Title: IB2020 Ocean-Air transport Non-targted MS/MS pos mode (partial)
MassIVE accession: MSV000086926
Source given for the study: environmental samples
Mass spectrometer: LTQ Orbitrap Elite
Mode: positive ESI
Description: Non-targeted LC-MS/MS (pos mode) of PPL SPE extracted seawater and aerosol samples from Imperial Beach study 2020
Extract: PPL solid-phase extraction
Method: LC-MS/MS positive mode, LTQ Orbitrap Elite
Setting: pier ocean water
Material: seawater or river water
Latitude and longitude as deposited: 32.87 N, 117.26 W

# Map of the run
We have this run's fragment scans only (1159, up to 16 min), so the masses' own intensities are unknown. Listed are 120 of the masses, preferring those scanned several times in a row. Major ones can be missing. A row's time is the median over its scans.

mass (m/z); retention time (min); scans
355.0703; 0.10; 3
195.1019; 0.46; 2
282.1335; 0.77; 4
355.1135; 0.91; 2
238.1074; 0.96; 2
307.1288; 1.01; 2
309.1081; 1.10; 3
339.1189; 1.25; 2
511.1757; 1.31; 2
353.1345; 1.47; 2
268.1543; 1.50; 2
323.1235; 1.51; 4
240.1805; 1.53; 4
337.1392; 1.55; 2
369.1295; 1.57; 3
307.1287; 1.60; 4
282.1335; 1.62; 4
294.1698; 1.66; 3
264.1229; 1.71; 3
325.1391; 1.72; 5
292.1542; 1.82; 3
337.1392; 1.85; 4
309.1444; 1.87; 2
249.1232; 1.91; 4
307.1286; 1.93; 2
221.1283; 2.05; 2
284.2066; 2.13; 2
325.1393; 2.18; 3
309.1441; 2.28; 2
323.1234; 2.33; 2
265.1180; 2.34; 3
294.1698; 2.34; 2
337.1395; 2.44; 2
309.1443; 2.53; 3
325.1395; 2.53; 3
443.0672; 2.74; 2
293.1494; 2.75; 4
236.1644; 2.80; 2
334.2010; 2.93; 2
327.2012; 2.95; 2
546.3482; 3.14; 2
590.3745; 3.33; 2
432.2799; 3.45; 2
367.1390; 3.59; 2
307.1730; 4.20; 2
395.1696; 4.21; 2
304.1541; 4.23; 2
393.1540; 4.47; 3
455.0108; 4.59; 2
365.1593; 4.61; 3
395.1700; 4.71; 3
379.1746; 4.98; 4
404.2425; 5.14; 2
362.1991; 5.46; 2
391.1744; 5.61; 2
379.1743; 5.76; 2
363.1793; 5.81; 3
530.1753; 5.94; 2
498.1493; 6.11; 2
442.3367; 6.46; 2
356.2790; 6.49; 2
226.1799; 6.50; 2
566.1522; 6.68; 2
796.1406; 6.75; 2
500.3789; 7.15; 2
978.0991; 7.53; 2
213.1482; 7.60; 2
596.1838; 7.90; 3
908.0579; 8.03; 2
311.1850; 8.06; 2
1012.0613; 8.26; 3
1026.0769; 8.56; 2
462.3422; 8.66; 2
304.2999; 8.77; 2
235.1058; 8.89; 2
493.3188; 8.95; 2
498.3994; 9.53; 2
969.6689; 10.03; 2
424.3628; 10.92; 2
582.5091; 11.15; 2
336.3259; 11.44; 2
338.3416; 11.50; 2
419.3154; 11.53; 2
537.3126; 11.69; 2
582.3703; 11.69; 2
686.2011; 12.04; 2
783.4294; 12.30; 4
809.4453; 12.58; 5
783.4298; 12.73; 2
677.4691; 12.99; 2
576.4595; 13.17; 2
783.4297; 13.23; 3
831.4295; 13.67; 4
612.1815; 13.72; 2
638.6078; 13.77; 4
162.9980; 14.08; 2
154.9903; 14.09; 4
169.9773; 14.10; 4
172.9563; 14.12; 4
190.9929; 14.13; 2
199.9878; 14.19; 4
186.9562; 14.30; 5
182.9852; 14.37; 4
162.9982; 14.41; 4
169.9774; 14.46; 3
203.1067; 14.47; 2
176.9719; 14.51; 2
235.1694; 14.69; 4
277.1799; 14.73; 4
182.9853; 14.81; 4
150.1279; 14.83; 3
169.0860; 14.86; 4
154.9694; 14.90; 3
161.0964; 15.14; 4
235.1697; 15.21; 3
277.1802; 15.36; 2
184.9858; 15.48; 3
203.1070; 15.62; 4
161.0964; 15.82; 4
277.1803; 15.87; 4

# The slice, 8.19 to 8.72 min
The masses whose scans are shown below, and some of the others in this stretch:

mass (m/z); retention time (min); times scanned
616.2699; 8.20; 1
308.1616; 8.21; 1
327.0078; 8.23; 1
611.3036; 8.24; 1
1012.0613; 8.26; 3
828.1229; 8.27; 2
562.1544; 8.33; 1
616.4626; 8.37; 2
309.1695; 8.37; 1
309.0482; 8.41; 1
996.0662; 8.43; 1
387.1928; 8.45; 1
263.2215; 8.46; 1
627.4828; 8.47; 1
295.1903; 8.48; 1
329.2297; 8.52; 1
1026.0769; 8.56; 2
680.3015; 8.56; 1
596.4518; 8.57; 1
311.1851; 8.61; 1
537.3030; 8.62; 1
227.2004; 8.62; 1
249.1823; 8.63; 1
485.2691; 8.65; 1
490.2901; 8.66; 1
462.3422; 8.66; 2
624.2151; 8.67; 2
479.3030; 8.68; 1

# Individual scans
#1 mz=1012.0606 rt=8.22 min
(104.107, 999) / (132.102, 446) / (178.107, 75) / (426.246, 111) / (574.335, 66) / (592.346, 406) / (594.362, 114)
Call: Low-mass fragments fit 132.102 C6H14NO2+, 104.107 C5H14NO+.

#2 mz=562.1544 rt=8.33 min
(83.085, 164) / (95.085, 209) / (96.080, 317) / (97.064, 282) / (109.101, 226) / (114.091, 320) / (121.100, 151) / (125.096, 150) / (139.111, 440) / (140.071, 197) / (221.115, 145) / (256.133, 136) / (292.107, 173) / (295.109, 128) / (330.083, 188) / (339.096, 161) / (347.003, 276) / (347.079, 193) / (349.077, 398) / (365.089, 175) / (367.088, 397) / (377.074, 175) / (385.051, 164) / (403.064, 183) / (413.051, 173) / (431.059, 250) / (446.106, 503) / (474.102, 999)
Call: Low-mass fragments fit 139.111 C9H15O+, 125.096 C8H13O+, 114.091 C6H12NO+, 109.101 C8H13+, 97.064 C6H9O+, 96.080 C6H10N+, 95.085 C7H11+, 83.085 C6H11+.

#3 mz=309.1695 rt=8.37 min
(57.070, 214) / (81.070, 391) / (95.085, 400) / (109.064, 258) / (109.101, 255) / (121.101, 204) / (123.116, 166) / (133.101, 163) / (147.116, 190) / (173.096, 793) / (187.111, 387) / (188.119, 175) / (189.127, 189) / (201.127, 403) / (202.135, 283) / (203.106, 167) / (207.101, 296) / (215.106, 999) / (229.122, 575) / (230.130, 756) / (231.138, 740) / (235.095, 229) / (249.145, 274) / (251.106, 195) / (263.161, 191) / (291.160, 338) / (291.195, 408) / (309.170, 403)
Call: The ion is C17H25O5+.
Annotated peaks: m/z 309.170 precursor; m/z 235.095 C13H15O4+ loss of C4H10O; m/z 231.138 C15H19O2+ loss of C2H6O3; m/z 230.130 C15H18O2+•; m/z 229.122 C15H17O2+; m/z 215.106 C14H15O2+; m/z 207.101 C12H15O3+; m/z 203.106 C13H15O2+; m/z 202.135 C14H18O+•; m/z 201.127 C14H17O+; m/z 189.127 C13H17O+; m/z 188.119 C13H16O+•; m/z 187.111 C13H15O+; m/z 173.096 C12H13O+; m/z 147.116 C11H15+; m/z 133.101 C10H13+; m/z 123.116 C9H15+; m/z 121.101 C9H13+; m/z 109.101 C8H13+; m/z 109.064 C7H9O+; m/z 95.085 C7H11+; m/z 81.070 C6H9+; m/z 57.070 C4H9+

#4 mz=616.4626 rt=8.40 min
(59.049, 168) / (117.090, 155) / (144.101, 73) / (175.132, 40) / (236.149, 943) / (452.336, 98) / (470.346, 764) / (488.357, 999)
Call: The ion is C30H66NO11+. A better scan would help confirm this.

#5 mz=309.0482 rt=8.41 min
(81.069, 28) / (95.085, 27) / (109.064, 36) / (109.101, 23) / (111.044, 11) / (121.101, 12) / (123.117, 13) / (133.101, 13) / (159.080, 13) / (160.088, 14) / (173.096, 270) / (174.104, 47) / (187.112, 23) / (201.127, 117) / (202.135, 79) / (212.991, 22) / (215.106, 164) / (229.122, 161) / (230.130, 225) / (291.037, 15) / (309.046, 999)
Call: C15H18BrO2+; most likely C15H17BrO2 as [M+H]+. No structure assigned.
Annotated peaks: m/z 309.046 precursor; m/z 291.037 C15H16BrO+ loss of H2O; m/z 230.130 C15H18O2+•; m/z 229.122 C15H17O2+ loss of HBr; m/z 215.106 C14H15O2+ loss of CH3Br; m/z 212.991 C9H10BrO+ loss of C6H8O; m/z 202.135 C14H18O+•; m/z 201.127 C14H17O+; m/z 187.112 C13H15O+; m/z 174.104 C12H14O+•; m/z 173.096 C12H13O+; m/z 159.080 C11H11O+; m/z 133.101 C10H13+; m/z 123.117 C9H15+; m/z 121.101 C9H13+; m/z 111.044 C6H7O2+; m/z 109.101 C8H13+; m/z 109.064 C7H9O+; m/z 95.085 C7H11+; m/z 81.069 C6H9+

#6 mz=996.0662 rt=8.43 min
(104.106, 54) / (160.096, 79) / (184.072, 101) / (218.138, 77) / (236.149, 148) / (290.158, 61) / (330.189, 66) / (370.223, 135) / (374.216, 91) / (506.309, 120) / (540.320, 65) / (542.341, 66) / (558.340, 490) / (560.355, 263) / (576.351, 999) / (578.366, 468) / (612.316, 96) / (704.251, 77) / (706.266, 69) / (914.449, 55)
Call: Low-mass fragments fit 160.096 C7H14NO3+, 104.106 C5H14NO+.

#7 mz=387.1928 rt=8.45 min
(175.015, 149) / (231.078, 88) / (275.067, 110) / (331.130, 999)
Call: Ion formula probably C21H32KO4+. Another ion of the same compound would help confirm this.
Annotated peaks: m/z 331.130 C17H24KO4+ loss of C4H8; m/z 275.067 C13H16KO4+; m/z 231.078 C12H16KO2+; m/z 175.015 C8H8KO2+

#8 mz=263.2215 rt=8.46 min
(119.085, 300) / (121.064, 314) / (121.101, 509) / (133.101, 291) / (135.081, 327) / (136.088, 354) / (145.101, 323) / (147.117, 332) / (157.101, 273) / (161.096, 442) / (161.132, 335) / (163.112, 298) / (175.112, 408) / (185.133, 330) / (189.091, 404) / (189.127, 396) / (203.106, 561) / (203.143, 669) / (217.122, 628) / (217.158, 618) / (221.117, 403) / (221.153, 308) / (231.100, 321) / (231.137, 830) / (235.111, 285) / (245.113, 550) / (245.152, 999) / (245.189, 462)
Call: Unassigned.

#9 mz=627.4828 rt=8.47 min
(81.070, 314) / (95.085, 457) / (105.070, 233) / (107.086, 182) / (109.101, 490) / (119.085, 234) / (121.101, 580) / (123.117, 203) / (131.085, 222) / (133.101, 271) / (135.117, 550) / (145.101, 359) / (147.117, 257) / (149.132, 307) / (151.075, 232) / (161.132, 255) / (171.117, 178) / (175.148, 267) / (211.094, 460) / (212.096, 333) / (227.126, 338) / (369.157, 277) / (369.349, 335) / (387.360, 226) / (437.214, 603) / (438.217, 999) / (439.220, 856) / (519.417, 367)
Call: C36H67O8+; most likely C36H66O8 as [M+H]+. No structure assigned. A better scan would help confirm this.
Annotated peaks: m/z 387.360 C27H47O+; m/z 227.126 C12H19O4+; m/z 175.148 C13H19+; m/z 161.132 C12H17+; m/z 151.075 C9H11O2+; m/z 149.132 C11H17+; m/z 147.117 C11H15+; m/z 145.101 C11H13+; m/z 135.117 C10H15+; m/z 133.101 C10H13+; m/z 131.085 C10H11+; m/z 123.117 C9H15+; m/z 121.101 C9H13+; m/z 119.085 C9H11+; m/z 109.101 C8H13+; m/z 107.086 C8H11+; m/z 105.070 C8H9+; m/z 95.085 C7H11+; m/z 81.070 C6H9+

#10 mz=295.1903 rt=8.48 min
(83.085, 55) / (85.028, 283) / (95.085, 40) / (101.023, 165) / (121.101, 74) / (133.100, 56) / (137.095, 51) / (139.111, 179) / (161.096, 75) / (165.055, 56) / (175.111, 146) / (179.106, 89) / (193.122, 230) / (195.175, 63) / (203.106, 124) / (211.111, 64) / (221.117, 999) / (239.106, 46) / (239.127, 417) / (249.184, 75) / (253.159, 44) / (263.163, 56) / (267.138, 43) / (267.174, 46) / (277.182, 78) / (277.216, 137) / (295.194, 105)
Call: C17H27O4+; most likely C17H26O4 as [M+H]+. No structure assigned.
Annotated peaks: m/z 263.163 C16H23O3+ loss of CH4O; m/z 249.184 C16H25O2+ loss of CH2O2; m/z 239.127 C13H19O4+ loss of C4H8; m/z 221.117 C13H17O3+ loss of C4H10O; m/z 211.111 C15H15O+; m/z 193.122 C12H17O2+; m/z 179.106 C11H15O2+; m/z 175.111 C12H15O+; m/z 165.055 C9H9O3+; m/z 161.096 C11H13O+; m/z 139.111 C9H15O+; m/z 137.095 C9H13O+; m/z 133.100 C10H13+; m/z 121.101 C9H13+; m/z 101.023 C4H5O3+; m/z 95.085 C7H11+; m/z 85.028 C4H5O2+; m/z 83.085 C6H11+

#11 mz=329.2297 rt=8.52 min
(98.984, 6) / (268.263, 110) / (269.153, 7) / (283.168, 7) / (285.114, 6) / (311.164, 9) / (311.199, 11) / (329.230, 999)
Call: The ion is C16H34NaO5+. Another ion of the same compound would help confirm this.

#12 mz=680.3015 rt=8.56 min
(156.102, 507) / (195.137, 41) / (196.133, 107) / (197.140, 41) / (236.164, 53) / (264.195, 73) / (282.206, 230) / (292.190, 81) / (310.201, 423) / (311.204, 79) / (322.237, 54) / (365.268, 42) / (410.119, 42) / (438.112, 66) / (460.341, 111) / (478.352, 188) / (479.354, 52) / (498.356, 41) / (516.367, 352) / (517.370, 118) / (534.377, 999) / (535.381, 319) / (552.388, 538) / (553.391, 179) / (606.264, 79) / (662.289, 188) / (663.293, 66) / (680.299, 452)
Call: Losses from the precursor: H2O to 662.289. Low-mass fragments fit 156.102 C8H14NO2+.

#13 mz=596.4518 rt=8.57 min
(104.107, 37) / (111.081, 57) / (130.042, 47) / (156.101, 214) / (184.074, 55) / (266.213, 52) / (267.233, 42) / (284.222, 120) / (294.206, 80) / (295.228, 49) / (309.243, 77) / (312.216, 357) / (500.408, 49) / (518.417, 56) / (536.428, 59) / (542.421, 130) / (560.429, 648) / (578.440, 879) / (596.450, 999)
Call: The ion is C34H62NO7+.
Annotated peaks: m/z 596.450 precursor; m/z 578.440 C34H60NO6+ loss of H2O; m/z 560.429 C34H58NO5+ loss of 2 H2O; m/z 536.428 C32H58NO5+ loss of C2H4O2; m/z 518.417 C32H56NO4+ loss of C2H6O3; m/z 500.408 C32H54NO3+; m/z 312.216 C17H30NO4+; m/z 294.206 C17H28NO3+; m/z 284.222 C16H30NO3+; m/z 156.101 C8H14NO2+; m/z 111.081 C7H11O+; m/z 104.107 C5H14NO+

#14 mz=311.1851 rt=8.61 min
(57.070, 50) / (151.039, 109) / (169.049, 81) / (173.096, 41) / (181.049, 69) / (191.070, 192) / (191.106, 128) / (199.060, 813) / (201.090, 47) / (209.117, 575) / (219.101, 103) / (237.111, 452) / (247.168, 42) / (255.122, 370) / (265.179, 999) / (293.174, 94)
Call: Ion formula probably C17H27O5+.
Annotated peaks: m/z 293.174 C17H25O4+ loss of H2O; m/z 265.179 C16H25O3+ loss of CH2O2; m/z 255.122 C13H19O5+ loss of C4H8; m/z 247.168 C16H23O2+ loss of CH2O2 + H2O; m/z 237.111 C13H17O4+ loss of C4H10O; m/z 209.117 C12H17O3+; m/z 199.060 C9H11O5+; m/z 191.106 C12H15O2+; m/z 181.049 C9H9O4+; m/z 169.049 C8H9O4+; m/z 151.039 C8H7O3+; m/z 57.070 C4H9+

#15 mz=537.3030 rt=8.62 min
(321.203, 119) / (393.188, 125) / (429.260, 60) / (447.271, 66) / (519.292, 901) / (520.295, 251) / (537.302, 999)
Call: C27H46NaO9+; most likely C27H46O9 as [M+Na]+. No structure assigned.
Annotated peaks: m/z 537.302 precursor; m/z 519.292 C27H44NaO8+ loss of H2O; m/z 447.271 C24H40NaO6+ loss of C3H6O3; m/z 429.260 C24H38NaO5+; m/z 393.188 C19H30NaO7+; m/z 321.203 C17H30NaO4+

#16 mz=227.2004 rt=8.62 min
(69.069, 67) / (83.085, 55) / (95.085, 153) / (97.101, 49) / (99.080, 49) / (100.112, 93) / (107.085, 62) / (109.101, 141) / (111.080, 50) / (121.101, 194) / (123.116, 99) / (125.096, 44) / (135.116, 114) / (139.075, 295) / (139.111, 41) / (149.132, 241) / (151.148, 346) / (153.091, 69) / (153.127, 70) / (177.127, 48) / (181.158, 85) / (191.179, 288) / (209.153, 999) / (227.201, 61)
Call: C14H27O2+; most likely C14H26O2 as [M+H]+. No structure assigned.

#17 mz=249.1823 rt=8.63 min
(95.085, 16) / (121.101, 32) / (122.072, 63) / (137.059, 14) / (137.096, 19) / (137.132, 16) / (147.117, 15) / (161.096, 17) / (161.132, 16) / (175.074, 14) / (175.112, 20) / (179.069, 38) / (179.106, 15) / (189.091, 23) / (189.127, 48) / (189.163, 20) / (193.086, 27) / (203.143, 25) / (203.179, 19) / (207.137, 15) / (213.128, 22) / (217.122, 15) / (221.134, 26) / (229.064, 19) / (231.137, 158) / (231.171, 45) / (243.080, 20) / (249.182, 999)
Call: Elutes with scan 16, and together they fit one molecule, C14H26O2, as [M+H]+ there and [M+Na]+ here. The ion is then C14H26NaO2+.

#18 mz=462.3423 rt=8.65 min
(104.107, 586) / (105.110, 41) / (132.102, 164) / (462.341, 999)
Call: Tentatively LDGCC 14:0, CCCCCCCCCCCCCC(=O)OCC(O)COC(OCC[N+](C)(C)C)C(=O)[O-] or a related isomer (C24H47NO7, [M+H]+).
Annotated peaks: m/z 462.341 precursor; m/z 132.102 C6H14NO2+; m/z 104.107 C5H14NO+

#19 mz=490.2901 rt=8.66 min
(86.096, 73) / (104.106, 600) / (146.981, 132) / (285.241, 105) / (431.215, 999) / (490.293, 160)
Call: LPC 14:0, C22H46NO7P, [M+Na]+ (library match).
Annotated peaks: m/z 490.293 precursor; m/z 431.215 C19H37NaO7P+ loss of C3H9N; m/z 285.241 C17H33O3+; m/z 146.981 C2H5NaO4P+; m/z 104.106 C5H14NO+; m/z 86.096 C5H12N+

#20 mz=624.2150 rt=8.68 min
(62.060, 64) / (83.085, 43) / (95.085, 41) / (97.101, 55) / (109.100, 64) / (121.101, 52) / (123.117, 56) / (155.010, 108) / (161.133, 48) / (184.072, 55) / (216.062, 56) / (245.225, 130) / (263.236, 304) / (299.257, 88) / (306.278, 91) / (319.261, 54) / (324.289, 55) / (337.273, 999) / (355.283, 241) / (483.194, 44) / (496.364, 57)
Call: Low-mass fragments fit 123.117 C9H15+, 121.101 C9H13+, 109.100 C8H13+, 97.101 C7H13+, 62.060 C2H8NO+.

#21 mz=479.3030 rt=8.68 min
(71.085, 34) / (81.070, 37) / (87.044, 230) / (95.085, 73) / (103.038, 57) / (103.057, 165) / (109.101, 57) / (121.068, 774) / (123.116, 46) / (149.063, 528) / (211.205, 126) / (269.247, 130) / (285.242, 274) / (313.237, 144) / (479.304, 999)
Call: Ranked ion formulas (unconfirmed): C24H47O7S+, score 0.83. The first would be C24H46O7S as [M+H]+. Under C24H47O7S+: peaks explained: 313.237 C18H33O4+, 285.242 C17H33O3+, 269.247 C17H33O2+, 211.205 C14H27O+, 149.063 C6H13O2S+, 123.116 C9H15+, 121.068 C5H13OS+, 109.101 C8H13+, 103.057 C5H11S+, 103.038 C4H7O3+, 95.085 C7H11+, 87.044 C4H7O2+, 81.070 C6H9+, 71.085 C5H11+.

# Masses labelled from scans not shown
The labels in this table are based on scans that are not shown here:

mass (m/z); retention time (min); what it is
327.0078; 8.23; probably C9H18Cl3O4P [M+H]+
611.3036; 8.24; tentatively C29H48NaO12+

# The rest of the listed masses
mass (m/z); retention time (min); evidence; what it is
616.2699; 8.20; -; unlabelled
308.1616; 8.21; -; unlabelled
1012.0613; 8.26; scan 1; unlabelled
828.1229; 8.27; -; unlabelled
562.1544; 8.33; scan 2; unlabelled
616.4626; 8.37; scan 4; probably C30H66NO11+
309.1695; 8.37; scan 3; C17H25O5+
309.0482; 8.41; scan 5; probably C15H17BrO2 [M+H]+
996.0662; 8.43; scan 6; unlabelled
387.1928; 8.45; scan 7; tentatively C21H32KO4+
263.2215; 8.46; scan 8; unlabelled
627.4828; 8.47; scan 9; probably C36H66O8 [M+H]+
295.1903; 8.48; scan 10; probably C17H26O4 [M+H]+
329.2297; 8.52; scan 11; probably C16H34NaO5+
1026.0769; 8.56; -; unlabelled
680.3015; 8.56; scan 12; unlabelled
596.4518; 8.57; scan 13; C34H62NO7+
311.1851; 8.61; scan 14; tentatively C17H27O5+
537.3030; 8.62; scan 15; probably C27H46O9 [M+Na]+
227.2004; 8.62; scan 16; probably C14H26O2 [M+H]+
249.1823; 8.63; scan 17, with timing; probably [M+Na]+ of the molecule that gives 227.2004 (C14H26O2)
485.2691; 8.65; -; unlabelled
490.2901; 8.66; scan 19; putatively LPC 14:0, C22H46NO7P [M+Na]+
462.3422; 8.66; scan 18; tentatively LDGCC 14:0 or an isomer, C24H47NO7 [M+H]+
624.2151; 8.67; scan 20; unlabelled
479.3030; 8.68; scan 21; unlabelled

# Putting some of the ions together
- At 8.62 min, 2 masses probably come from one molecule, C14H26O2: 227.2004 [M+H]+ and 249.1823 [M+Na]+.